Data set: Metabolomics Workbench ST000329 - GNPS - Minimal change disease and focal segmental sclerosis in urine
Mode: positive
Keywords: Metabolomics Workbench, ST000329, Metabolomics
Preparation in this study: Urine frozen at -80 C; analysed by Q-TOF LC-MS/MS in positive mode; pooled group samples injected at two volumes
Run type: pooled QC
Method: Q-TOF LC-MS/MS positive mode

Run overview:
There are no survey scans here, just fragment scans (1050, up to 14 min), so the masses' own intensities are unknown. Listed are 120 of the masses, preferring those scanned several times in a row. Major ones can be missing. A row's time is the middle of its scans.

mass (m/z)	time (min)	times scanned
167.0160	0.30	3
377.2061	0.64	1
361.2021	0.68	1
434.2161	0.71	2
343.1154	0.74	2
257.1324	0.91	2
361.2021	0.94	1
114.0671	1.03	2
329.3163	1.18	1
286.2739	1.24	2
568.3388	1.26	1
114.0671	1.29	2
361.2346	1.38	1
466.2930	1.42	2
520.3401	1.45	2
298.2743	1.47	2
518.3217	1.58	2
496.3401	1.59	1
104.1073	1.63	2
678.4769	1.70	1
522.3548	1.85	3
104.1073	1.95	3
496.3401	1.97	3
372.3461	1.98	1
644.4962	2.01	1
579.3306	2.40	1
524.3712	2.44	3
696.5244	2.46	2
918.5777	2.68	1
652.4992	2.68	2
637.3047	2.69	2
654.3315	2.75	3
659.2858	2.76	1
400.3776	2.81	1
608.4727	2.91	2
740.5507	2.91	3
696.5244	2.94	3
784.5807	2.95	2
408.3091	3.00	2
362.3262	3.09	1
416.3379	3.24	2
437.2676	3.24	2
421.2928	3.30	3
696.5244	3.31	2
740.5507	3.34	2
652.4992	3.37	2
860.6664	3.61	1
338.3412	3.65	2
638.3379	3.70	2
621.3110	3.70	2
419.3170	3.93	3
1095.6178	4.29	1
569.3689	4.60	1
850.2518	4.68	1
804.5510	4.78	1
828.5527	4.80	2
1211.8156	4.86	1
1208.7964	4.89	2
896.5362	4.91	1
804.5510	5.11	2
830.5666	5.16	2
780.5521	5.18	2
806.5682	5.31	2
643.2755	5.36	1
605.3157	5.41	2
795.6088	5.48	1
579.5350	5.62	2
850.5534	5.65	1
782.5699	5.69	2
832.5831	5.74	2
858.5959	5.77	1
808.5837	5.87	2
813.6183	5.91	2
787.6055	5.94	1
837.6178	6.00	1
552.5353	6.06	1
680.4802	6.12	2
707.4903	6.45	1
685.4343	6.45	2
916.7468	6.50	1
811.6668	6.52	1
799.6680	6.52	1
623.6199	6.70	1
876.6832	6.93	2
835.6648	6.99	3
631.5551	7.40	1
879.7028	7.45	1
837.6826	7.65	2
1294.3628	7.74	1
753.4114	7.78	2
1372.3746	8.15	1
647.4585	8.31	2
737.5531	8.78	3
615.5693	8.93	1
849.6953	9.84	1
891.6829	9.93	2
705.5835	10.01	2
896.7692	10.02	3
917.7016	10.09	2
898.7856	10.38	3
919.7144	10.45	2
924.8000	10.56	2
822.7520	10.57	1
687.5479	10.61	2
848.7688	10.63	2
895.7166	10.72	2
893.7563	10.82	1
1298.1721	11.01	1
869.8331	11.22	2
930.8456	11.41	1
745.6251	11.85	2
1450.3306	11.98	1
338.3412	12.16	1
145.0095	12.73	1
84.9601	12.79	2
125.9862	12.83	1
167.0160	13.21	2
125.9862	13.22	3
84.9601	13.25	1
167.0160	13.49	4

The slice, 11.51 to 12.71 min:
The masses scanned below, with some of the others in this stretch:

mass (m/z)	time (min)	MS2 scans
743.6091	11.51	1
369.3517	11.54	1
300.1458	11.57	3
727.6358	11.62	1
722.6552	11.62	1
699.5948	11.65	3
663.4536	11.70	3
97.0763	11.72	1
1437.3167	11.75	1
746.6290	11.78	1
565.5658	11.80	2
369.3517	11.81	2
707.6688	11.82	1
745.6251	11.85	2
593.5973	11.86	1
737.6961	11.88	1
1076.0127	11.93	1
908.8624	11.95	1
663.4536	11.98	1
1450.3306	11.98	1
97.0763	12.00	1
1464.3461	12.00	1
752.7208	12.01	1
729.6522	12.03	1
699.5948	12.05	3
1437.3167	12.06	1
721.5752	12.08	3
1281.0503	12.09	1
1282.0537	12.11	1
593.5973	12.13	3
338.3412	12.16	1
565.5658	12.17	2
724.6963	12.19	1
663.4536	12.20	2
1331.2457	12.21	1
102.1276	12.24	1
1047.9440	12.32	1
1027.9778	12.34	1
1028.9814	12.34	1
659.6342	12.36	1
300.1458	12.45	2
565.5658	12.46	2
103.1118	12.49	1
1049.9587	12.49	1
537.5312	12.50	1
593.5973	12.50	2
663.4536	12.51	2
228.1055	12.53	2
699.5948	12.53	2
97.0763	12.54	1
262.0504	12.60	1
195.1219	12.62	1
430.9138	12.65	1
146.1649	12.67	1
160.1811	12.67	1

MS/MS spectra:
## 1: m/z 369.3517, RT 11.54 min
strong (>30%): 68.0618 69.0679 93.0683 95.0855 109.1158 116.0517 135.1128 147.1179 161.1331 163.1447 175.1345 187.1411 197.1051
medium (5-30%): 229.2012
Composition C27H45+; not identified further. This scan alone may not settle the call. Much of the strong signal is not assigned to this ion.

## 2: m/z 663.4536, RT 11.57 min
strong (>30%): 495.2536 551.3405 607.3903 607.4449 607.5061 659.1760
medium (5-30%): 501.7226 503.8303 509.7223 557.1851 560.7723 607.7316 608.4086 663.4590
Composition C42H64O4P+; not identified further. This scan alone may not settle the call. Much of the strong signal is not assigned to this ion.

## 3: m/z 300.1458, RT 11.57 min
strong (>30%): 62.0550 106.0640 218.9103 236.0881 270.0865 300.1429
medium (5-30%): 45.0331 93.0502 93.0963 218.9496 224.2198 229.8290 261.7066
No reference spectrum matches. No formula scored well.

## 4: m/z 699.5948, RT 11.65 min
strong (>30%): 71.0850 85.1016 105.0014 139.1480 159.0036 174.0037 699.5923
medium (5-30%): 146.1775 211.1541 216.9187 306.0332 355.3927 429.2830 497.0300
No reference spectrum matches. No formula scored well.

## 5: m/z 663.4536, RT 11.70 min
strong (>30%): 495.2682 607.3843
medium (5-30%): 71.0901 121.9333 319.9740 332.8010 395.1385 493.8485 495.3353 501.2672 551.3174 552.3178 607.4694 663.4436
Ion C42H64O4P+, likely [M+H]+ of C42H63O4P; structure open. Much of the strong signal is not assigned to this ion.

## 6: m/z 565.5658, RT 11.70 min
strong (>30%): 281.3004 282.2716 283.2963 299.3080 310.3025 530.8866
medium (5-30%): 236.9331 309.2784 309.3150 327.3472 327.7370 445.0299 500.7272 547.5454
Tentative composition C36H73N2O2+. This scan alone may not settle the call. Much of the strong signal is not assigned to this ion.

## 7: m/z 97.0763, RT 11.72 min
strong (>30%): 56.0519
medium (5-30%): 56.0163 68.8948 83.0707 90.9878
Tentative composition C5H9N2+. Much of the strong signal is not assigned to this ion.

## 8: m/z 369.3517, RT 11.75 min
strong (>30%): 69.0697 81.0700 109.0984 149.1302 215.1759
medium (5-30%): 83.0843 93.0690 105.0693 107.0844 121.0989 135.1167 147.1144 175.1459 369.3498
Composition C27H45+; not identified further.

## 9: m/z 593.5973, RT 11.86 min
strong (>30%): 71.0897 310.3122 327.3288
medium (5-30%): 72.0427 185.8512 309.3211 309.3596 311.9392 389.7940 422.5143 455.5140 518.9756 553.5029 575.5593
Ion C38H77N2O2+, likely [M+H]+ of C38H76N2O2; structure open.

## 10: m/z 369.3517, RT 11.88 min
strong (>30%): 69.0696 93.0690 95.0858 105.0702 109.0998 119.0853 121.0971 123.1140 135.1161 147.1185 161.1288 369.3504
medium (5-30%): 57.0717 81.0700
[M+H-2H2O]+ of C27H48O2; a weak lead is 5-beta-cholestan-3-beta,6-beta-diol, CC(C)CCCC(C)C1CCC2C3CC(O)C4CC(O)CCC4(C)C3CCC12C or something close to it. Estimated probability 0.66. Class: Steroids and steroid derivatives.
Peak formulas, by exact mass: 369.3504: C27H45+ precursor; 135.1161: C10H15+; 119.0853: C9H11+; 109.0998: C8H13+; 105.0702: C8H9+; 95.0858: C7H11+; 93.0690: C7H9+; 81.0700: C6H9+; 69.0696: C5H9+

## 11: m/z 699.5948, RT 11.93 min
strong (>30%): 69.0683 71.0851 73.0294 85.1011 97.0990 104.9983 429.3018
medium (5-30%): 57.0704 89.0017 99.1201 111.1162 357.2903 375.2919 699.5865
Tentative composition C42H83O5S+. This scan alone may not settle the call.

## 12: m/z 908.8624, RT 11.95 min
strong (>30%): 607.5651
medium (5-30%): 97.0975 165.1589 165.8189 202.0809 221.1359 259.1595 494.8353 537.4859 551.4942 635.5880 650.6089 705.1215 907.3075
triacylglycerol; TG 54:0; C57H110O6; [M+NH4]+. Only the total of carbons and double bonds is known.
Peak formulas, by exact mass: 650.6089: C41H80NO4+; 607.5651: C39H75O4+; 537.4859: C34H65O4+

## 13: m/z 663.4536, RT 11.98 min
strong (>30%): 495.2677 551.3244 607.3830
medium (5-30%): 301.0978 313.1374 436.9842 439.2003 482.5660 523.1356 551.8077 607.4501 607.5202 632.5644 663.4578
Composition C42H64O4P+; not identified further. This scan alone may not settle the call.

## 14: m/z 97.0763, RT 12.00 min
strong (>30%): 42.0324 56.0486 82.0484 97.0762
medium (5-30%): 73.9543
Composition C5H9N2+; not identified further.

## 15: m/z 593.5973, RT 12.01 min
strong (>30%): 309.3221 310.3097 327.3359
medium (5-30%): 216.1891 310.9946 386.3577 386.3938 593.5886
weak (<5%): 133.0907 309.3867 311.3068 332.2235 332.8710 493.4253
Tentative composition C38H77N2O2+. This scan alone may not settle the call. Estimated probability 0.72.
Peak formulas, by exact mass: 593.5886: C38H77N2O2+ precursor; 327.3359: C20H43N2O+; 310.3097: C20H40NO+
Chance of each structure for C38H76N2O2 [M+H]+: CCCCCCCCCCCCCCCCCC(=O)NCCNC(=O)CCCCCCCCCCCCCCCCC 0.31; CC(C)CCCCCCCCCCCCCCC(=O)NCCNC(=O)CCCCCCCCCCCCCCC(C)C 0.03; other 0.66

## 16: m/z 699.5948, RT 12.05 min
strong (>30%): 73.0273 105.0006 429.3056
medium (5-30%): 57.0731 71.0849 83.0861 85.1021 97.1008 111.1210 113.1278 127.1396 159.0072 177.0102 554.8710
Tentative composition C42H83O5S+. This scan alone may not settle the call. Estimated probability 0.71.
Peak formulas, by exact mass: 105.0006: C3H5O2S+; 97.1008: C7H13+; 83.0861: C6H11+; 73.0273: C3H5O2+; 71.0849: C5H11+
Chance of each structure for C42H82O5S [M+H]+: octadecyl 3-(3-octadecoxy-3-oxopropyl)sulfinylpropanoate, CCCCCCCCCCCCCCCCCCOC(=O)CCS(=O)CCC(=O)OCCCCCCCCCCCCCCCCCC 0.17; other 0.83

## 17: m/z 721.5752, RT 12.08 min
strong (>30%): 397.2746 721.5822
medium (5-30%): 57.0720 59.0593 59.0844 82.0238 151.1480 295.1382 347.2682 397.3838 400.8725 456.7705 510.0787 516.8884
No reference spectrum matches. No formula scored well.

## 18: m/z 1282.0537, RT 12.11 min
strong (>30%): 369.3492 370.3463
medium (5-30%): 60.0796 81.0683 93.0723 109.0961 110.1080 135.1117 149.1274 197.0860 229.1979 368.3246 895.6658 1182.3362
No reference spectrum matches. No formula scored well.

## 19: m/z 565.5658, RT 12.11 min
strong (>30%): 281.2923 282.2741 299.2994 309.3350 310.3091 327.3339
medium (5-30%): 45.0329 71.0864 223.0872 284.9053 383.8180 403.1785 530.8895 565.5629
Tentative composition C36H73N2O2+. Much of the strong signal is not assigned to this ion.

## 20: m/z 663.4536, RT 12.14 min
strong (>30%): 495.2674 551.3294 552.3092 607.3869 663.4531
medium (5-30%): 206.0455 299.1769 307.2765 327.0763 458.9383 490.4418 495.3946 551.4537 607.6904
[M+H]+ of C42H63O4P; a weak lead is Tris(2,4-di-tert-butylphenyl)phosphate, CC(C)(C)c1ccc(OP(=O)(Oc2ccc(C(C)(C)C)cc2C(C)(C)C)Oc2ccc(C(C)(C)C)cc2C(C)(C)C)c(C(C)(C)C)c1 or something close to it. Estimated probability 0.58. Class: Organic phosphoric acids and derivatives.
Peak formulas, by exact mass: 663.4531: C42H64O4P+ precursor; 607.3869: C38H56O4P+ (C4H8 lost); 551.3294: C34H48O4P+ (C8H16 lost); 327.0763: C18H16O4P+
Chance of each structure for C42H63O4P [M+H]+: Tris(2,4-di-tert-butylphenyl)phosphate, CC(C)(C)c1ccc(OP(=O)(Oc2ccc(C(C)(C)C)cc2C(C)(C)C)Oc2ccc(C(C)(C)C)cc2C(C)(C)C)c(C(C)(C)C)c1 0.44; other 0.56

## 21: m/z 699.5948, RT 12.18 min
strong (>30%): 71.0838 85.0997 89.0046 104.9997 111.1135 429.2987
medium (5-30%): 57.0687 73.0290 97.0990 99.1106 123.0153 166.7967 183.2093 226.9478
Tentative composition C42H83O5S+. This scan alone may not settle the call.

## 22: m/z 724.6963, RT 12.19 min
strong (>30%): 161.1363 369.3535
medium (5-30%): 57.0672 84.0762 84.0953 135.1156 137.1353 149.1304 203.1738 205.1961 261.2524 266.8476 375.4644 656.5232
Composition C49H90NO2+; not identified further. Much of the strong signal is not assigned to this ion.

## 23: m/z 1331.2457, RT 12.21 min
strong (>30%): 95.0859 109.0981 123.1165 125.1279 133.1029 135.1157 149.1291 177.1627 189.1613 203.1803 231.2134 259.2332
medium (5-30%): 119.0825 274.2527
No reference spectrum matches. No formula scored well.

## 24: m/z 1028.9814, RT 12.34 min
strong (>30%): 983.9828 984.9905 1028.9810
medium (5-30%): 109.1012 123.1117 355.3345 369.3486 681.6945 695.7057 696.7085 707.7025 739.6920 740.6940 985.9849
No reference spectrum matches. No formula scored well. Neutral losses: CO2 to 984.9905.

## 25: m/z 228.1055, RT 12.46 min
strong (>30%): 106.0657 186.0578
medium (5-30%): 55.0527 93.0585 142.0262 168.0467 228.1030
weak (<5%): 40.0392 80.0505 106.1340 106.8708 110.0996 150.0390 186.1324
Tentative composition C11H18NO2S+. This spectrum alone may not be enough to confirm it.

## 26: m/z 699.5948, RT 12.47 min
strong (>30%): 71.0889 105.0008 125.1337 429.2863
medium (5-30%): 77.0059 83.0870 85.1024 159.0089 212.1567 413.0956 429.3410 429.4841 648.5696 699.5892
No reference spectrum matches. No formula scored well.

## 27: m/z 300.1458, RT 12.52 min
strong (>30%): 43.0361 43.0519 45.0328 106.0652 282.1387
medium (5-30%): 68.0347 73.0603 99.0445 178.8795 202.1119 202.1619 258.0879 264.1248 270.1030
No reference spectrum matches. No formula scored well.

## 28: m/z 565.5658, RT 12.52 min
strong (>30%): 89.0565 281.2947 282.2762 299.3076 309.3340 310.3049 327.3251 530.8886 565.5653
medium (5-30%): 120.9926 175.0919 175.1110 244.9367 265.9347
Tentative composition C36H73N2O2+. Much of the strong signal is not assigned to this ion.

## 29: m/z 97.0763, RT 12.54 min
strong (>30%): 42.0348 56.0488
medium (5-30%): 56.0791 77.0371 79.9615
Composition C5H9N2+; not identified further. This scan alone may not settle the call.

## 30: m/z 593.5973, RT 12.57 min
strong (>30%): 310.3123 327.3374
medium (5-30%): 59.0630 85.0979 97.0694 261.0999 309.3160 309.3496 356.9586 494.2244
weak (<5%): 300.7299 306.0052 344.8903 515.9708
Ion C38H77N2O2+, likely [M+H]+ of C38H76N2O2; structure open.

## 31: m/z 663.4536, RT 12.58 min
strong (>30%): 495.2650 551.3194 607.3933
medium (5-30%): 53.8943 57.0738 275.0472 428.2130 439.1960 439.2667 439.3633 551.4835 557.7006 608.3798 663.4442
Composition C42H64O4P+; not identified further. Much of the strong signal is not assigned to this ion.

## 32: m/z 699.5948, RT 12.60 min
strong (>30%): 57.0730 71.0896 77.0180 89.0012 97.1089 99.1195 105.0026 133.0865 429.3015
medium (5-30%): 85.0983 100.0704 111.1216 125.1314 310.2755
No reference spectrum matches. No formula scored well.

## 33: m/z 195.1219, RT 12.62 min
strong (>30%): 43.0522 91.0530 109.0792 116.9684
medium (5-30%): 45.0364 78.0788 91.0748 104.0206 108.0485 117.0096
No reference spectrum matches. No formula scored well.

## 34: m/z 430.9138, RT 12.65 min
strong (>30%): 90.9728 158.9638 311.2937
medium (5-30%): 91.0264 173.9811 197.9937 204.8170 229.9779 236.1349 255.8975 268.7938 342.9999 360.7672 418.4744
Reads as salt cluster ion. Estimated probability 0.65.

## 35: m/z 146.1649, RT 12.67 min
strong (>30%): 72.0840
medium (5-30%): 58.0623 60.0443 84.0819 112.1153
Tentative composition C7H20N3+. This spectrum alone may not be enough to confirm it. Much of the strong signal is not assigned to this ion.

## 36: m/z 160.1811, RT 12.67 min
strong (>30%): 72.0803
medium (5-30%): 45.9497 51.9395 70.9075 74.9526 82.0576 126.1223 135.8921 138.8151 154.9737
Composition C8H22N3+; not identified further. Estimated probability 0.97. Class: Organonitrogen compounds.
Peak formulas, by exact mass: 72.0803: C4H10N+ (C4H12N2 lost)

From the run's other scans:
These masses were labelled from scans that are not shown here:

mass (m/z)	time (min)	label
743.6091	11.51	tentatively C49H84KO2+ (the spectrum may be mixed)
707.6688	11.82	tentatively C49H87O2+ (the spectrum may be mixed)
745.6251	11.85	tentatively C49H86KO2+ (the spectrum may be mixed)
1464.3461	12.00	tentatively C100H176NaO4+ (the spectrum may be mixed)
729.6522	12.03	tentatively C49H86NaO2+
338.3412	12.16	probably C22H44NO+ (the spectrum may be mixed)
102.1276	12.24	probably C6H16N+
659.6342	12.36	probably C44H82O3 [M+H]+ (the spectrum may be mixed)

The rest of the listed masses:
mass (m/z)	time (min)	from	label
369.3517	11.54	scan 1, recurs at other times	probably C27H45+ (the spectrum may be mixed) (perhaps background, or a peak's tail)
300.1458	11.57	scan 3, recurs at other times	unknown (perhaps background, or a peak's tail)
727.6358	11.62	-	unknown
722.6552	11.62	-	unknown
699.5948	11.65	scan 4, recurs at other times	unknown (perhaps background, or a peak's tail)
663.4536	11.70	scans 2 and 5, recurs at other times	probably C42H63O4P [M+H]+ (the spectrum may be mixed) (perhaps background, or a peak's tail)
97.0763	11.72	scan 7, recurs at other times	tentatively C5H9N2+ (the spectrum may be mixed) (perhaps background, or a peak's tail)
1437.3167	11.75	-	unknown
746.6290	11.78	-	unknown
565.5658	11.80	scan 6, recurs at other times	tentatively C36H73N2O2+ (the spectrum may be mixed) (perhaps background, or a peak's tail)
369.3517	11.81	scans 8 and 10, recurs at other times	tentatively 5-beta-cholestan-3-beta,6-beta-diol or an isomer, C27H48O2 [M+H-2H2O]+ (perhaps background, or a peak's tail)
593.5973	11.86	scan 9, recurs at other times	probably C38H76N2O2 [M+H]+ (perhaps background, or a peak's tail)
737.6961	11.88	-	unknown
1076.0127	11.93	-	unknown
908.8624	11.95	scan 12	TG 54:0, C57H110O6 [M+NH4]+
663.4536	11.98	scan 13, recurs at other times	probably C42H64O4P+ (perhaps background, or a peak's tail)
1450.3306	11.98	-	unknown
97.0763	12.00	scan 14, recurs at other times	probably C5H9N2+ (perhaps background, or a peak's tail)
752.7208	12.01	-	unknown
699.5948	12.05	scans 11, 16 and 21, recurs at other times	tentatively C42H83O5S+ (perhaps background, or a peak's tail)
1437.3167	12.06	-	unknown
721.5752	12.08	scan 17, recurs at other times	unknown (perhaps background, or a peak's tail)
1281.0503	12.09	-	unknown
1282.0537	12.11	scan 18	unknown
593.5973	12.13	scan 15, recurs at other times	tentatively C38H77N2O2+ (perhaps background, or a peak's tail)
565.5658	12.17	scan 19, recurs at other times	tentatively C36H73N2O2+ (the spectrum may be mixed) (perhaps background, or a peak's tail)
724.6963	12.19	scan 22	probably C49H90NO2+ (the spectrum may be mixed)
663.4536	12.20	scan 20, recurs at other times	tentatively Tris(2,4-di-tert-butylphenyl)phosphate or an isomer, C42H63O4P [M+H]+, usually a lab contaminant (perhaps background, or a peak's tail)
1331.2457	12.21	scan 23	unknown
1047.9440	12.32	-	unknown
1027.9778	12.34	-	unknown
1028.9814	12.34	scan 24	unknown
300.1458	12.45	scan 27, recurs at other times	unknown (perhaps background, or a peak's tail)
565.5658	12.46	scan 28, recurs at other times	tentatively C36H73N2O2+ (the spectrum may be mixed) (perhaps background, or a peak's tail)
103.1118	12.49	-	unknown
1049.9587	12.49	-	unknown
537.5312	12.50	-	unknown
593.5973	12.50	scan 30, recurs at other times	probably C38H76N2O2 [M+H]+ (perhaps background, or a peak's tail)
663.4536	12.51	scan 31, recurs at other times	probably C42H64O4P+ (the spectrum may be mixed) (perhaps background, or a peak's tail)
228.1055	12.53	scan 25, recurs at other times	tentatively C11H18NO2S+ (perhaps background, or a peak's tail)
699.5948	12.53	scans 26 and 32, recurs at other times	unknown (perhaps background, or a peak's tail)
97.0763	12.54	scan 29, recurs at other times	probably C5H9N2+ (perhaps background, or a peak's tail)
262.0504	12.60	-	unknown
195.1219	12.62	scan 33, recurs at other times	unknown (perhaps background, or a peak's tail)
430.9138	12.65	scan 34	probably a salt cluster ion
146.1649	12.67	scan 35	tentatively C7H20N3+ (the spectrum may be mixed)
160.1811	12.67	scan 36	C8H22N3+